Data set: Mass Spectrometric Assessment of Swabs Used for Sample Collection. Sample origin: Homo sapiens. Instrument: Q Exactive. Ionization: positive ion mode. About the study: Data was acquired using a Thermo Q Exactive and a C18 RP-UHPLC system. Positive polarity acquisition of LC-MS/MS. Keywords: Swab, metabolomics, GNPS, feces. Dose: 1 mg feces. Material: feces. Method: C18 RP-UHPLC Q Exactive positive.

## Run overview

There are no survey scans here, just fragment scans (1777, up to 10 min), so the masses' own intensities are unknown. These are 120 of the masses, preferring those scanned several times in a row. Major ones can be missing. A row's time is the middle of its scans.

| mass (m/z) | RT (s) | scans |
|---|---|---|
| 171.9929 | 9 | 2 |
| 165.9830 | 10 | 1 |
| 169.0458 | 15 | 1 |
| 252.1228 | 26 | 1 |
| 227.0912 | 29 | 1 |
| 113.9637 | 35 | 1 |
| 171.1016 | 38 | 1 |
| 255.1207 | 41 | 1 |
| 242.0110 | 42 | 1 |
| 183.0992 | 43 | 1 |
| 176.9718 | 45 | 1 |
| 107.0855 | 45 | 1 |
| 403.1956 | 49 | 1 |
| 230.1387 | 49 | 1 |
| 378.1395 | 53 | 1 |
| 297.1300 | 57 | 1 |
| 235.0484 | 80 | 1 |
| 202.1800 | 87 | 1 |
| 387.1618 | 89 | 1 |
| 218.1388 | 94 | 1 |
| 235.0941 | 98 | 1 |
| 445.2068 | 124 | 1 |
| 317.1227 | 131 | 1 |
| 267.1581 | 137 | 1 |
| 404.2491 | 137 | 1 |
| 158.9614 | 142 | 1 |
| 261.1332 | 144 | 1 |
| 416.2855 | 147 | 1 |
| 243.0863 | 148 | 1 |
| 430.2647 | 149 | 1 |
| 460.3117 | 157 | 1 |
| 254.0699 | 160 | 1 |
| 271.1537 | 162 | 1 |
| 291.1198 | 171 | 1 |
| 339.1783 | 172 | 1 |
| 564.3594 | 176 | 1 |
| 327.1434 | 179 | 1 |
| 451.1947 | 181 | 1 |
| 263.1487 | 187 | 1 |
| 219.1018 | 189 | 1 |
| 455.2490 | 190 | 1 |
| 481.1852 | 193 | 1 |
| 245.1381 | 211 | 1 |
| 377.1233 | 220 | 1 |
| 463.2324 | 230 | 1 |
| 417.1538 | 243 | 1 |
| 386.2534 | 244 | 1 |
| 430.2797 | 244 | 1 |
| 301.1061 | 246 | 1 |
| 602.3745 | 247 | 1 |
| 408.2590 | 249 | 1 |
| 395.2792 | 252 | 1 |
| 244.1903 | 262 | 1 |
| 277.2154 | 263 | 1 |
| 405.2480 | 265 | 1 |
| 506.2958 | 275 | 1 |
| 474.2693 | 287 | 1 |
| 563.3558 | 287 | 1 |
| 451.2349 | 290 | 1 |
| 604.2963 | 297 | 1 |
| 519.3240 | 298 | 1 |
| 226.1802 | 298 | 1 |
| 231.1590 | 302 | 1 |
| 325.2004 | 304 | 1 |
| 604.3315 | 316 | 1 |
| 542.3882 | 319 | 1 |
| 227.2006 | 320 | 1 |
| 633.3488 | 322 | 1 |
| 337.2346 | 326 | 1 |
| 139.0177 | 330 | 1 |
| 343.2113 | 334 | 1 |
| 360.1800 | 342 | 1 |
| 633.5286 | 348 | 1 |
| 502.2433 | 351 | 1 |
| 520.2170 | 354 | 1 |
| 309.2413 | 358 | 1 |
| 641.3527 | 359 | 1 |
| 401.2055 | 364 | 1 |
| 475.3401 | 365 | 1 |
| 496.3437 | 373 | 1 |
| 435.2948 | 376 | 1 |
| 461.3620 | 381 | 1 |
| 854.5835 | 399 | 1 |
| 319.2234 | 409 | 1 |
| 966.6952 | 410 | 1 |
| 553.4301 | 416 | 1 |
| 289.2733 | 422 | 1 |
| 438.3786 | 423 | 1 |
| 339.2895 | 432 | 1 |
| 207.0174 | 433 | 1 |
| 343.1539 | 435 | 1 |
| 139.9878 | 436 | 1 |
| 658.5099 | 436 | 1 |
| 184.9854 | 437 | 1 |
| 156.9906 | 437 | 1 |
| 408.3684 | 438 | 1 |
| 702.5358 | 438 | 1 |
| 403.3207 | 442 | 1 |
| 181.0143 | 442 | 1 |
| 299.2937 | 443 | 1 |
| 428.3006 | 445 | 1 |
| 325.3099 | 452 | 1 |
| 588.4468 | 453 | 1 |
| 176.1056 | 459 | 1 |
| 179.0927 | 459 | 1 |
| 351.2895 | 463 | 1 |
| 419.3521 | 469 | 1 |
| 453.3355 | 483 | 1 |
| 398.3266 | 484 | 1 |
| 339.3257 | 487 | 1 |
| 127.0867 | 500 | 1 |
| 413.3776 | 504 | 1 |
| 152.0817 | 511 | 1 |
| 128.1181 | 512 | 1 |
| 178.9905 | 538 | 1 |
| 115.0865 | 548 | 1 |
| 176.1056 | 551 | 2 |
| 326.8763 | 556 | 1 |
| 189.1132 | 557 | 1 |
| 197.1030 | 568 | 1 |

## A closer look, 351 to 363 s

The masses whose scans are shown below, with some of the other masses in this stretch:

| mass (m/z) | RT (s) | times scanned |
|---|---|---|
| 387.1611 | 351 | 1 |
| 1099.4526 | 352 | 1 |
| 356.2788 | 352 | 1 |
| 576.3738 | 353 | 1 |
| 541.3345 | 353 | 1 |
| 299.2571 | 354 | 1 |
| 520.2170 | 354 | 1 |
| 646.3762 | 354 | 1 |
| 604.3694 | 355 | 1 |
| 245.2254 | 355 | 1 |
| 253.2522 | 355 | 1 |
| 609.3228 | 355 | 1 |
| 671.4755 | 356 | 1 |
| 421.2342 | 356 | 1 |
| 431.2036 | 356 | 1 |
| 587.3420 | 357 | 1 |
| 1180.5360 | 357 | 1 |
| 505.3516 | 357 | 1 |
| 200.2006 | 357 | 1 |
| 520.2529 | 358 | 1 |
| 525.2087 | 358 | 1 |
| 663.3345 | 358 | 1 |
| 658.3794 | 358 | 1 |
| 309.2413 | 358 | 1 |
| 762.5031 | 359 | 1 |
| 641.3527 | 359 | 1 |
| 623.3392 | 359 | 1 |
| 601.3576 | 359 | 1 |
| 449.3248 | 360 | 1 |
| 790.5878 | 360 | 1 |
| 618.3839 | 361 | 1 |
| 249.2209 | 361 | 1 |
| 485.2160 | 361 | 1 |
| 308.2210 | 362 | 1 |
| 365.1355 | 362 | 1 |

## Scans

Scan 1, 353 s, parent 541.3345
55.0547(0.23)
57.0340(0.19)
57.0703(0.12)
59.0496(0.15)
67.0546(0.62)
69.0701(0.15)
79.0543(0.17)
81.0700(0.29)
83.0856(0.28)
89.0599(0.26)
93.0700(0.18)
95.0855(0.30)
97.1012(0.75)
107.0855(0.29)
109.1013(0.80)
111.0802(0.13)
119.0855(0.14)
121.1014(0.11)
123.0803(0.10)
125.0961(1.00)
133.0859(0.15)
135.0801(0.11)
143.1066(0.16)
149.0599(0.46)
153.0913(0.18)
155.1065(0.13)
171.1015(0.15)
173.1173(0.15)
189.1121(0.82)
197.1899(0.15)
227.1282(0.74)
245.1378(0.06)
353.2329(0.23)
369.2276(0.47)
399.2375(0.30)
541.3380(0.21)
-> Tentative formulas, best first: C29H49O9+, score 0.26. Small ions: 121.1014 C9H13+, 119.0855 C9H11+, 109.1013 C8H13+, 107.0855 C8H11+, 97.1012 C7H13+, 95.0855 C7H11+, 93.0700 C7H9+, 89.0599 C4H9O2+, 83.0856 C6H11+, 81.0700 C6H9+, 79.0543 C6H7+, 69.0701 C5H9+, 67.0546 C5H7+, 59.0496 C3H7O+, 57.0703 C4H9+, 57.0340 C3H5O+, 55.0547 C4H7+.

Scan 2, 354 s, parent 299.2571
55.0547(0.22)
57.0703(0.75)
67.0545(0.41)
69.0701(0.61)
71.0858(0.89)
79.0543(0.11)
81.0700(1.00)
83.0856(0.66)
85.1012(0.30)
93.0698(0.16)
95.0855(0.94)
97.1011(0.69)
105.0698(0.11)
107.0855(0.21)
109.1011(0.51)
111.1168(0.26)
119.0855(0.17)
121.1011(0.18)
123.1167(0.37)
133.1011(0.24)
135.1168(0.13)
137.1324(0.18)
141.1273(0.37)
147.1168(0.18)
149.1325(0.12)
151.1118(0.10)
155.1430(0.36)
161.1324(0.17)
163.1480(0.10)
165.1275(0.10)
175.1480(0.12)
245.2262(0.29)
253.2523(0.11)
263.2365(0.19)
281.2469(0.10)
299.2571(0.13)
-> Likely formula C18H34O3 ([M+H]+, ion C18H35O3+). Confidence 0.84. Likely class: Fatty Acyls.
Assigned peaks:
- 299.2571: C18H35O3+ precursor
- 281.2469: C18H33O2+ (loss of H2O)
- 263.2365: C18H31O+ (loss of 2 H2O)
- 253.2523: C17H33O+ (loss of CH2O2)
- 245.2262: C18H29+ (loss of 3 H2O)
- 163.1480: C12H19+
- 161.1324: C12H17+
- 155.1430: C10H19O+ (loss of C8H16O2)
- 151.1118: C10H15O+
- 149.1325: C11H17+
- 147.1168: C11H15+
- 141.1273: C9H17O+ (loss of C9H18O2)
- 137.1324: C10H17+ (loss of C8H18O3)
- 135.1168: C10H15+
- 133.1011: C10H13+
- 123.1167: C9H15+ (loss of C9H20O3)
- 121.1011: C9H13+
- 119.0855: C9H11+
- 111.1168: C8H15+ (loss of C10H20O3)
- 109.1011: C8H13+ (loss of C10H22O3)
- 107.0855: C8H11+
- 105.0698: C8H9+
- 97.1011: C7H13+
- 95.0855: C7H11+
- 93.0698: C7H9+
- 85.1012: C6H13+
- 83.0856: C6H11+
- 81.0700: C6H9+
- 79.0543: C6H7+
- 71.0858: C5H11+
- 69.0701: C5H9+
- 67.0545: C5H7+
- 57.0703: C4H9+
- 55.0547: C4H7+

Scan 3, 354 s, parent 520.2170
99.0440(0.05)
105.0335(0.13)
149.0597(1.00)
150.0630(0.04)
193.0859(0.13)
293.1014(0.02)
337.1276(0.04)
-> Likely formula C26H30O10 ([M+NH4]+, ion C26H34NO10+). Confidence 0.97.
Candidates for C26H30O10 [M+NH4]+, with the chance of each:
- O=C(CCC(=O)OCCOCCOC(=O)c1ccccc1)OCCOCCOC(=O)c1ccccc1 (in silico) 0.23
- something else 0.77
Assigned peaks:
- 193.0859: C11H13O3+
- 149.0597: C9H9O2+
- 105.0335: C7H5O+
- 99.0440: C5H7O2+

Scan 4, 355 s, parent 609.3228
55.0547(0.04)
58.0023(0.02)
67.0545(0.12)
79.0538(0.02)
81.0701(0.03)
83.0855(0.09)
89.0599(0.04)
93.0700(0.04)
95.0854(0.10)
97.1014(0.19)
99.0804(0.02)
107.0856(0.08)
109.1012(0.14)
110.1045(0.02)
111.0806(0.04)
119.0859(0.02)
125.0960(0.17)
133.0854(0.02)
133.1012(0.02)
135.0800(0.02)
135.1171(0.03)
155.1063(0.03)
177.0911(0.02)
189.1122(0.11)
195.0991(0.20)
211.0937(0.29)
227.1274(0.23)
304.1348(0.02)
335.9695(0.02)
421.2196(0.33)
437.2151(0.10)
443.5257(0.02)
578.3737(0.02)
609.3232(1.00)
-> Tentative composition C30H50NaO11+.
Assigned peaks:
- 609.3232: C30H50NaO11+ precursor
- 421.2196: C21H34NaO7+ (loss of C9H16O4)
- 227.1274: C12H19O4+
- 211.0937: C9H16NaO4+
- 195.0991: C9H16NaO3+
- 189.1122: C9H17O4+
- 177.0911: C11H13O2+
- 155.1063: C9H15O2+
- 135.1171: C10H15+
- 135.0800: C9H11O+
- 133.1012: C10H13+
- 133.0854: C6H13O3+
- 125.0960: C8H13O+
- 119.0859: C9H11+
- 111.0806: C7H11O+
- 109.1012: C8H13+
- 107.0856: C8H11+
- 99.0804: C6H11O+
- 97.1014: C7H13+
- 95.0854: C7H11+
- 93.0700: C7H9+
- 89.0599: C4H9O2+
- 83.0855: C6H11+
- 81.0701: C6H9+
- 79.0538: C6H7+
- 67.0545: C5H7+
- 55.0547: C4H7+

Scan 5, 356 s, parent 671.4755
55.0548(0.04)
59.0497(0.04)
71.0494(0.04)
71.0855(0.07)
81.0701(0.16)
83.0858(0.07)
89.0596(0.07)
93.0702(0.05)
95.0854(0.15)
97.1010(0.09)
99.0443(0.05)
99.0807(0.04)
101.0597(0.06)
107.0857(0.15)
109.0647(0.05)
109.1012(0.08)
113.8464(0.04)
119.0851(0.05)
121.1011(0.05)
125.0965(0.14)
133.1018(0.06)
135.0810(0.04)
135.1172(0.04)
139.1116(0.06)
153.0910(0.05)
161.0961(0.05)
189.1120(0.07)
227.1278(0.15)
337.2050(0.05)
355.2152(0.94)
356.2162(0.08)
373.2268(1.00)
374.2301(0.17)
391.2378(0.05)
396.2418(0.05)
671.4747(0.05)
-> Tentative formulas, best first: C36H68N2O7P+, score 0.15. Small ions: 133.1018 C10H13+, 125.0965 C8H13O+, 121.1011 C9H13+, 119.0851 C9H11+, 109.1012 C8H13+, 107.0857 C8H11+, 99.0443 C5H7O2+, 97.1010 C7H13+, 95.0854 C7H11+, 93.0702 C7H9+, 89.0596 C4H9O2+, 83.0858 C6H11+, 81.0701 C6H9+, 71.0855 C5H11+.

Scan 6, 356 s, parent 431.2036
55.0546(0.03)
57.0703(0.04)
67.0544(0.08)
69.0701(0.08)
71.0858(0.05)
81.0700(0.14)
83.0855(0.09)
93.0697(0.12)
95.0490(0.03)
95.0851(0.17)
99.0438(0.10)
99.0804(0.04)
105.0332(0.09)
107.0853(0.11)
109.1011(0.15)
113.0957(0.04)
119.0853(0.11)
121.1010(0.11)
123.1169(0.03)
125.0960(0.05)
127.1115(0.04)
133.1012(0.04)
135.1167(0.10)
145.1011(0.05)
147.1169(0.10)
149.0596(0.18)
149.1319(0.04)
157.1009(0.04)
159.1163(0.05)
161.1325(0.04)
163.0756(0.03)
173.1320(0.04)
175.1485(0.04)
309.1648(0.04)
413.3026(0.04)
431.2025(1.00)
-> Tentative composition C22H32NaO7+. Confidence 0.69.
Assigned peaks:
- 431.2025: C22H32NaO7+ precursor
- 175.1485: C13H19+
- 173.1320: C13H17+
- 163.0756: C10H11O2+
- 161.1325: C12H17+
- 159.1163: C12H15+
- 157.1009: C12H13+
- 149.1319: C11H17+
- 149.0596: C9H9O2+
- 147.1169: C11H15+
- 145.1011: C11H13+
- 135.1167: C10H15+
- 133.1012: C10H13+
- 127.1115: C8H15O+
- 125.0960: C8H13O+
- 123.1169: C9H15+
- 121.1010: C9H13+
- 119.0853: C9H11+
- 113.0957: C7H13O+
- 109.1011: C8H13+
- 107.0853: C8H11+
- 105.0332: C7H5O+
- 99.0804: C6H11O+
- 99.0438: C5H7O2+
- 95.0851: C7H11+
- 95.0490: C6H7O+
- 93.0697: C7H9+
- 83.0855: C6H11+
- 81.0700: C6H9+
- 71.0858: C5H11+
- 69.0701: C5H9+
- 67.0544: C5H7+
- 57.0703: C4H9+
- 55.0546: C4H7+

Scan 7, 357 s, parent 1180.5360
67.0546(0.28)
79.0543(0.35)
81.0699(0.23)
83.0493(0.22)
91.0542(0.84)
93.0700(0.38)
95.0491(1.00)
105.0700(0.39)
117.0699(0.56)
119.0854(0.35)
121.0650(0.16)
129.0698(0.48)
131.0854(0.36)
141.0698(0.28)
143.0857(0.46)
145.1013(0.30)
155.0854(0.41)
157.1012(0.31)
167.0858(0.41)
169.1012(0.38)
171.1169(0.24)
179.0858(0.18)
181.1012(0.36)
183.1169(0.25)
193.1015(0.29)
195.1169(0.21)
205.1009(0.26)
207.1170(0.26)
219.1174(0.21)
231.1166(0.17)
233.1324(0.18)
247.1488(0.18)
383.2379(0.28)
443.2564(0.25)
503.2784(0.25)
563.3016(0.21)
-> Small ions: 171.1169 C13H15+, 169.1012 C13H13+, 157.1012 C12H13+, 155.0854 C12H11+, 145.1013 C11H13+, 143.0857 C11H11+, 141.0698 C11H9+, 131.0854 C10H11+, 129.0698 C10H9+, 121.0650 C8H9O+, 119.0854 C9H11+, 117.0699 C9H9+, 105.0700 C8H9+, 93.0700 C7H9+, 91.0542 C7H7+, 83.0493 C5H7O+, 81.0699 C6H9+, 79.0543 C6H7+, 67.0546 C5H7+.

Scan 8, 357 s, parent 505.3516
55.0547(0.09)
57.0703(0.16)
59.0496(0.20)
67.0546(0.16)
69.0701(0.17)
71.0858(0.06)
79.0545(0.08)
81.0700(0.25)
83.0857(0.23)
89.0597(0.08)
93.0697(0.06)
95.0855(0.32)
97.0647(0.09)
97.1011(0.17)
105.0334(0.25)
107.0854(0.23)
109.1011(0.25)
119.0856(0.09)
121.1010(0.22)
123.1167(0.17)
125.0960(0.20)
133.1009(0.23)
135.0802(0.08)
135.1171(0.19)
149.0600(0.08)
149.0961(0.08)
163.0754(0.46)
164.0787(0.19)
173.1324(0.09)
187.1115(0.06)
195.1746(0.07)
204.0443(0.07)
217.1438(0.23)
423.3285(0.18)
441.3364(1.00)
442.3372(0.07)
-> Likely formula C30H48O6 ([M+H]+, ion C30H49O6+). Confidence 0.84.
Candidates for C30H48O6 [M+H]+, with the chance of each:
- CC(C)(CCCCC1CCCC(C=CC2CCCC(CCCCC(C)(C)C(=O)O)C2=O)C1=O)C(=O)O 0.16
- something else 0.84
Assigned peaks:
- 441.3364: C29H45O3+ (loss of CH2O2 + H2O)
- 217.1438: C11H21O4+
- 195.1746: C13H23O+
- 187.1115: C13H15O+
- 173.1324: C13H17+
- 163.0754: C10H11O2+
- 149.0961: C10H13O+
- 149.0600: C9H9O2+
- 135.1171: C10H15+
- 135.0802: C9H11O+
- 133.1009: C10H13+
- 125.0960: C8H13O+
- 123.1167: C9H15+
- 121.1010: C9H13+
- 119.0856: C9H11+
- 109.1011: C8H13+
- 107.0854: C8H11+
- 105.0334: C7H5O+
- 97.1011: C7H13+
- 97.0647: C6H9O+
- 95.0855: C7H11+
- 93.0697: C7H9+
- 83.0857: C6H11+
- 81.0700: C6H9+
- 79.0545: C6H7+
- 71.0858: C5H11+
- 69.0701: C5H9+
- 67.0546: C5H7+
- 59.0496: C3H7O+
- 57.0703: C4H9+
- 55.0547: C4H7+

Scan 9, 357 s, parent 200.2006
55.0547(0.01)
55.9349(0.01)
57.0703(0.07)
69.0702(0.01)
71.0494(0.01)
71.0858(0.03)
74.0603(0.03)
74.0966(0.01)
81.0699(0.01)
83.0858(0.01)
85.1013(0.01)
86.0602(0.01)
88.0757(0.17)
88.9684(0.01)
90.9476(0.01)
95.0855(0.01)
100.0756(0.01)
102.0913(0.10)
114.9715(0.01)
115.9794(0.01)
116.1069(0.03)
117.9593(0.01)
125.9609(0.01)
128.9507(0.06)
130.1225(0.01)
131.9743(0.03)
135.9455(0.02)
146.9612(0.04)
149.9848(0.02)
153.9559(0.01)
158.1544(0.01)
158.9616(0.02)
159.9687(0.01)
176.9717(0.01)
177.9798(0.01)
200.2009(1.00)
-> Tentatively Dodecanamide, CCCCCCCCCCCC(N)=O or a related isomer (C12H25NO, [M+H]+). Confidence 0.64.
Assigned peaks:
- 200.2009: C12H26NO+ precursor
- 130.1225: C7H16NO+ (loss of C5H10)
- 116.1069: C6H14NO+ (loss of C6H12)
- 102.0913: C5H12NO+ (loss of C7H14)
- 100.0756: C5H10NO+ (loss of C7H16)
- 95.0855: C7H11+
- 88.0757: C4H10NO+ (loss of C8H16)
- 83.0858: C6H11+ (loss of C6H15NO)
- 74.0966: C4H12N+ (loss of C8H14O)
- 74.0603: C3H8NO+ (loss of C9H18)
- 71.0858: C5H11+ (loss of C7H15NO)
- 71.0494: C4H7O+ (loss of C8H19N)
- 69.0702: C5H9+ (loss of C7H17NO)
- 57.0703: C4H9+ (loss of C8H17NO)

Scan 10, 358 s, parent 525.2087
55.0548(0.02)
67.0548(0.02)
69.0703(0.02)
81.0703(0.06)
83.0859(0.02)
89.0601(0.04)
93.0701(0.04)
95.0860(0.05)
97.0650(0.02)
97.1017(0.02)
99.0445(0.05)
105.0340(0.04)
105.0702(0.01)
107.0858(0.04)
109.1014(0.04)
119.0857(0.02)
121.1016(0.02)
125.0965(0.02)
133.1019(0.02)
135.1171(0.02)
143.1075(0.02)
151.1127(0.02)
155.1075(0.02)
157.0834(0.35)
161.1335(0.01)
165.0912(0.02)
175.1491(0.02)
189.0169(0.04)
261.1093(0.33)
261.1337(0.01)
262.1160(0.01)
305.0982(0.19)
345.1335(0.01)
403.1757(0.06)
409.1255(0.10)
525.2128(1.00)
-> Likely formula C27H34O9 ([M+Na]+, ion C27H34NaO9+). Confidence 0.89.
Assigned peaks:
- 525.2128: C27H34NaO9+ precursor
- 409.1255: C21H22NaO7+ (loss of C6H12O2)
- 403.1757: C22H27O7+ (loss of C5H7NaO2)
- 345.1335: C19H21O6+ (loss of C8H13NaO3)
- 305.0982: C14H18NaO6+
- 261.1093: C13H18NaO4+
- 189.0169: C8H6NaO4+
- 175.1491: C13H19+
- 165.0912: C10H13O2+
- 157.0834: C6H14NaO3+
- 155.1075: C9H15O2+
- 151.1127: C10H15O+
- 143.1075: C8H15O2+
- 135.1171: C10H15+
- 133.1019: C10H13+
- 125.0965: C8H13O+
- 121.1016: C9H13+
- 119.0857: C9H11+
- 109.1014: C8H13+
- 107.0858: C8H11+
- 105.0340: C7H5O+
- 99.0445: C5H7O2+
- 97.1017: C7H13+
- 97.0650: C6H9O+
- 95.0860: C7H11+
- 93.0701: C7H9+
- 89.0601: C4H9O2+
- 83.0859: C6H11+
- 81.0703: C6H9+
- 69.0703: C5H9+
- 67.0548: C5H7+
- 55.0548: C4H7+

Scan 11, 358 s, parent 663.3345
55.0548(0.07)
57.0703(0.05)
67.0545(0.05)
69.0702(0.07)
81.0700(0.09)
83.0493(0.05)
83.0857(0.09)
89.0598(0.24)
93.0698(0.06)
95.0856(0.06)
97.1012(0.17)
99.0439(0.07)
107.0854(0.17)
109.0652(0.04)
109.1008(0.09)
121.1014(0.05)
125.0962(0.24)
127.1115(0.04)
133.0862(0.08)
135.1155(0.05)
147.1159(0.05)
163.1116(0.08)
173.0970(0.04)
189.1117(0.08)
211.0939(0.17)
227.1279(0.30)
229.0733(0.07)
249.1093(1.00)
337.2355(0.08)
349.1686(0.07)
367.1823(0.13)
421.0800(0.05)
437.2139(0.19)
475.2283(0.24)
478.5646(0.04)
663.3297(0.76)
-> Small ions: 133.0862 C6H13O3+, 121.1014 C9H13+, 109.1008 C8H13+, 107.0854 C8H11+, 97.1012 C7H13+, 95.0856 C7H11+, 93.0698 C7H9+, 89.0598 C4H9O2+, 83.0857 C6H11+, 83.0493 C5H7O+, 81.0700 C6H9+, 69.0702 C5H9+, 67.0545 C5H7+, 55.0548 C4H7+.

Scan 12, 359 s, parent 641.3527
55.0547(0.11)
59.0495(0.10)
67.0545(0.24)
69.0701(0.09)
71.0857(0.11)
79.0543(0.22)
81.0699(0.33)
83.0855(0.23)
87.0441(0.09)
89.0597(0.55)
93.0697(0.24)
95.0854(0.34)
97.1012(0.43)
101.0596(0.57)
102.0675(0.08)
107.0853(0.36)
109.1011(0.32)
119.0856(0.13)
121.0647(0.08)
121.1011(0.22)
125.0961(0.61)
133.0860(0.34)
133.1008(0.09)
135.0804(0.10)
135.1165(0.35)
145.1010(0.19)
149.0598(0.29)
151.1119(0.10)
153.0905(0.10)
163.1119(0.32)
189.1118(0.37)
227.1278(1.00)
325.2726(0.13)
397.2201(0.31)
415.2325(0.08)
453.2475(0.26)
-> Likely formula C33H52O12 ([M+H]+, ion C33H53O12+). This scan alone may not settle the call. Confidence 0.79.
Assigned peaks:
- 453.2475: C24H37O8+ (loss of C9H16O4)
- 415.2325: C21H35O8+
- 397.2201: C21H33O7+
- 325.2726: C20H37O3+
- 227.1278: C12H19O4+
- 189.1118: C9H17O4+
- 163.1119: C11H15O+
- 153.0905: C9H13O2+
- 151.1119: C10H15O+
- 149.0598: C9H9O2+
- 145.1010: C11H13+
- 135.1165: C10H15+
- 135.0804: C9H11O+
- 133.1008: C10H13+
- 133.0860: C6H13O3+
- 125.0961: C8H13O+
- 121.1011: C9H13+
- 121.0647: C8H9O+
- 119.0856: C9H11+
- 109.1011: C8H13+
- 107.0853: C8H11+
- 101.0596: C5H9O2+
- 97.1012: C7H13+
- 95.0854: C7H11+
- 93.0697: C7H9+
- 89.0597: C4H9O2+
- 87.0441: C4H7O2+
- 83.0855: C6H11+
- 81.0699: C6H9+
- 79.0543: C6H7+
- 71.0857: C5H11+
- 69.0701: C5H9+
- 67.0545: C5H7+
- 59.0495: C3H7O+
- 55.0547: C4H7+

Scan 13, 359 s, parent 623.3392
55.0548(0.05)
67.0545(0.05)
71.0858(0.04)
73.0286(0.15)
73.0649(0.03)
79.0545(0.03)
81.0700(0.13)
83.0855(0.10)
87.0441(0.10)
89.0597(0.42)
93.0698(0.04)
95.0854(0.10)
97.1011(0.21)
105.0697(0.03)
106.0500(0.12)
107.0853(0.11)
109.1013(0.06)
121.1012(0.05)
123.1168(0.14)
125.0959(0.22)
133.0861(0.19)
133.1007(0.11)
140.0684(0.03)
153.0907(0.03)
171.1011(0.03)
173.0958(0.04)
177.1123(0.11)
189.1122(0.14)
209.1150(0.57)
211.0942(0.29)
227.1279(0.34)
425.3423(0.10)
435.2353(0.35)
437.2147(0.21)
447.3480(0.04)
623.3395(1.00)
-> Tentative composition C31H52NaO11+.
Assigned peaks:
- 623.3395: C31H52NaO11+ precursor
- 447.3480: C28H47O4+ (loss of C3H5NaO7)
- 425.3423: C29H45O2+
- 227.1279: C12H19O4+
- 211.0942: C9H16NaO4+
- 209.1150: C10H18NaO3+
- 189.1122: C9H17O4+
- 177.1123: C8H17O4+
- 173.0958: C12H13O+
- 171.1011: C9H15O3+
- 153.0907: C9H13O2+
- 133.1007: C10H13+
- 133.0861: C6H13O3+
- 125.0959: C8H13O+
- 123.1168: C9H15+
- 121.1012: C9H13+
- 109.1013: C8H13+
- 107.0853: C8H11+
- 105.0697: C8H9+
- 97.1011: C7H13+
- 95.0854: C7H11+
- 93.0698: C7H9+
- 89.0597: C4H9O2+
- 87.0441: C4H7O2+
- 83.0855: C6H11+
- 81.0700: C6H9+
- 79.0545: C6H7+
- 73.0649: C4H9O+
- 73.0286: C3H5O2+
- 71.0858: C5H11+
- 67.0545: C5H7+
- 55.0548: C4H7+

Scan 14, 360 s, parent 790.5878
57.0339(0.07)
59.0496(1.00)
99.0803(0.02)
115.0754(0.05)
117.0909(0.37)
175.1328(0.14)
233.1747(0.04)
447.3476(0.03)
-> Likely CC(O)COC(C)COC(C)COC(C)COC(C)COC(C)COC(C)COC(C)COC(C)COC(C)COC(C)COC(C)COC(C)CO (C39H80O14, [M+NH4]+). Confidence 0.77.
Candidates for C39H80O14 [M+NH4]+, with the chance of each:
- CC(O)COC(C)COC(C)COC(C)COC(C)COC(C)COC(C)COC(C)COC(C)COC(C)COC(C)COC(C)COC(C)CO 0.77
- something else 0.23
Assigned peaks:
- 233.1747: C12H25O4+
- 175.1328: C9H19O3+
- 117.0909: C6H13O2+
- 115.0754: C6H11O2+
- 59.0496: C3H7O+
- 57.0339: C3H5O+

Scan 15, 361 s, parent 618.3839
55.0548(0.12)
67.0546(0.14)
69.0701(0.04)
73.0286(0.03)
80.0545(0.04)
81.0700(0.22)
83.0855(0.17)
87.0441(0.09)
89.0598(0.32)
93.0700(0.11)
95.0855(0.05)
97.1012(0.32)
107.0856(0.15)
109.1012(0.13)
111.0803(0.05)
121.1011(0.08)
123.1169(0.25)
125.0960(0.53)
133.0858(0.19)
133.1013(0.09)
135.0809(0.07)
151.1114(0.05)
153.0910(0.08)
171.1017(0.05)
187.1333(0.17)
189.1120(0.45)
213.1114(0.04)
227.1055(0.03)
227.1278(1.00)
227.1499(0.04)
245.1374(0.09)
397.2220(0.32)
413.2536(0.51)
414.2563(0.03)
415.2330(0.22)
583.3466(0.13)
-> Tentative composition C31H56NO11+.
Assigned peaks:
- 583.3466: C31H51O10+ (loss of H2O + NH3)
- 415.2330: C21H35O8+
- 413.2536: C22H37O7+
- 397.2220: C21H33O7+
- 245.1374: C12H21O5+
- 227.1278: C12H19O4+
- 213.1114: C11H17O4+
- 189.1120: C9H17O4+
- 187.1333: C10H19O3+
- 171.1017: C9H15O3+
- 153.0910: C9H13O2+
- 151.1114: C10H15O+
- 135.0809: C9H11O+
- 133.1013: C10H13+
- 133.0858: C6H13O3+
- 125.0960: C8H13O+
- 123.1169: C9H15+
- 121.1011: C9H13+
- 111.0803: C7H11O+
- 109.1012: C8H13+
- 107.0856: C8H11+
- 97.1012: C7H13+
- 95.0855: C7H11+
- 93.0700: C7H9+
- 89.0598: C4H9O2+
- 87.0441: C4H7O2+
- 83.0855: C6H11+
- 81.0700: C6H9+
- 69.0701: C5H9+
- 67.0546: C5H7+
- 55.0548: C4H7+

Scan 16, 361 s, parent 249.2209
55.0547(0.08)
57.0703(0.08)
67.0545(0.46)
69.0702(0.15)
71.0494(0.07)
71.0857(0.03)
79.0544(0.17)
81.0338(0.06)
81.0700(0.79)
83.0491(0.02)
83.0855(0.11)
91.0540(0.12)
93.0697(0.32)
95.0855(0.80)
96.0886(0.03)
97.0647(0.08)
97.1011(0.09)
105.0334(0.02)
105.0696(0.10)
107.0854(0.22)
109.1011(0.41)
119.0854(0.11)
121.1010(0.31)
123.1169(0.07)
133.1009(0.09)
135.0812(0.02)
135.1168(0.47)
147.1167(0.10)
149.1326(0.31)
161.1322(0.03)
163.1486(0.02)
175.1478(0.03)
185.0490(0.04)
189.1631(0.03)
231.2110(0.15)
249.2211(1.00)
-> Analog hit: FA 18:2 | [M+H-H2O]+ | delta -14.0157 | -CH2. Ion formula C17H29O+.
Assigned peaks:
- 249.2211: C17H29O+ precursor
- 175.1478: C13H19+ (loss of C4H10O)
- 161.1322: C12H17+ (loss of C5H12O)
- 149.1326: C11H17+ (loss of C6H12O)
- 147.1167: C11H15+ (loss of C6H14O)
- 135.1168: C10H15+ (loss of C7H14O)
- 133.1009: C10H13+ (loss of C7H16O)
- 123.1169: C9H15+ (loss of C8H14O)
- 121.1010: C9H13+ (loss of C8H16O)
- 119.0854: C9H11+ (loss of C8H18O)
- 109.1011: C8H13+ (loss of C9H16O)
- 107.0854: C8H11+ (loss of C9H18O)
- 105.0696: C8H9+ (loss of C9H20O)
- 97.1011: C7H13+ (loss of C10H16O)
- 97.0647: C6H9O+ (loss of C11H20)
- 95.0855: C7H11+ (loss of C10H18O)
- 93.0697: C7H9+ (loss of C10H20O)
- 91.0540: C7H7+ (loss of C10H22O)
- 83.0855: C6H11+ (loss of C11H18O)
- 83.0491: C5H7O+ (loss of C12H22)
- 81.0700: C6H9+ (loss of C11H20O)
- 81.0338: C5H5O+ (loss of C12H24)
- 79.0544: C6H7+ (loss of C11H22O)
- 71.0857: C5H11+ (loss of C12H18O)
- 71.0494: C4H7O+ (loss of C13H22)
- 69.0702: C5H9+ (loss of C12H20O)
- 67.0545: C5H7+ (loss of C12H22O)
- 57.0703: C4H9+ (loss of C13H20O)
- 55.0547: C4H7+ (loss of C13H22O)

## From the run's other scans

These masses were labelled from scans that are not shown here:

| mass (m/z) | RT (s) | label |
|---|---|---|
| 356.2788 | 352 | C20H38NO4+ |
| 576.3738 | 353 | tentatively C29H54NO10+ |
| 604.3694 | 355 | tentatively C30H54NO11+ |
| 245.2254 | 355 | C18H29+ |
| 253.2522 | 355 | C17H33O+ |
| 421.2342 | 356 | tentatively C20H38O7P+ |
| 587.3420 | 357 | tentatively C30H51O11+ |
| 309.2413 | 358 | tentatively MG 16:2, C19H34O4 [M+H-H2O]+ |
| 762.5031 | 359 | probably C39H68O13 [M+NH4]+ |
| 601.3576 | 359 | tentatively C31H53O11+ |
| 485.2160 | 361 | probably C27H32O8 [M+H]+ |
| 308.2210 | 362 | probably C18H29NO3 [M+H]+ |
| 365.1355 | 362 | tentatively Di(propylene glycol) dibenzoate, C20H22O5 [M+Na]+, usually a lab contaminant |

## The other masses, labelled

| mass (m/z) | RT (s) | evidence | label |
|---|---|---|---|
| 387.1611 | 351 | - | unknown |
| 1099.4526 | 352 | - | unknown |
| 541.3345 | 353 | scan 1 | unknown |
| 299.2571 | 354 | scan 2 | probably C18H34O3 [M+H]+ |
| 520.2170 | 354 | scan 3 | probably C26H30O10 [M+NH4]+ |
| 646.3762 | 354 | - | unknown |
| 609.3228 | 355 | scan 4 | tentatively C30H50NaO11+ |
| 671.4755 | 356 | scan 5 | unknown |
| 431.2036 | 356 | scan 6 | tentatively C22H32NaO7+ |
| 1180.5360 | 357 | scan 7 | unknown |
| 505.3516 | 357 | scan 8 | probably C30H48O6 [M+H]+ |
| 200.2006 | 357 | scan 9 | tentatively Dodecanamide or an isomer, C12H25NO [M+H]+, usually a lab contaminant |
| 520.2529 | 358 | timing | probably [M+NH4]+ of the molecule that gives 525.2087 (C27H34O9) |
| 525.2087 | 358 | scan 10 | probably C27H34O9 [M+Na]+ |
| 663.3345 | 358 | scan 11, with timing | probably [M+Na]+ of the molecule that gives 641.3527 (C33H52O12) |
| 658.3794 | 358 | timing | probably [M+NH4]+ of the molecule that gives 641.3527 (C33H52O12) |
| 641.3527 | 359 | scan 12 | probably C33H52O12 [M+H]+ |
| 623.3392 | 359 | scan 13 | tentatively C31H52NaO11+ |
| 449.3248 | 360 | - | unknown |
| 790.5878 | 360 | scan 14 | likely CC(O)COC(C)COC(C)COC(C)COC(C)COC(C)COC(C)COC(C)COC(C)COC(C)COC(C)COC(C)COC(C)CO, C39H80O14 [M+NH4]+, usually a lab contaminant |
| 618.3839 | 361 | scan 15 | tentatively C31H56NO11+ |
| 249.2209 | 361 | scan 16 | C17H29O+ |

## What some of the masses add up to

- At 358 s, 2 masses probably come from one molecule, C27H34O9: 525.2087 [M+Na]+ and 520.2529 [M+NH4]+.
- At 359 s, 3 masses probably come from one molecule, C33H52O12: 641.3527 [M+H]+, 663.3345 [M+Na]+ and 658.3794 [M+NH4]+.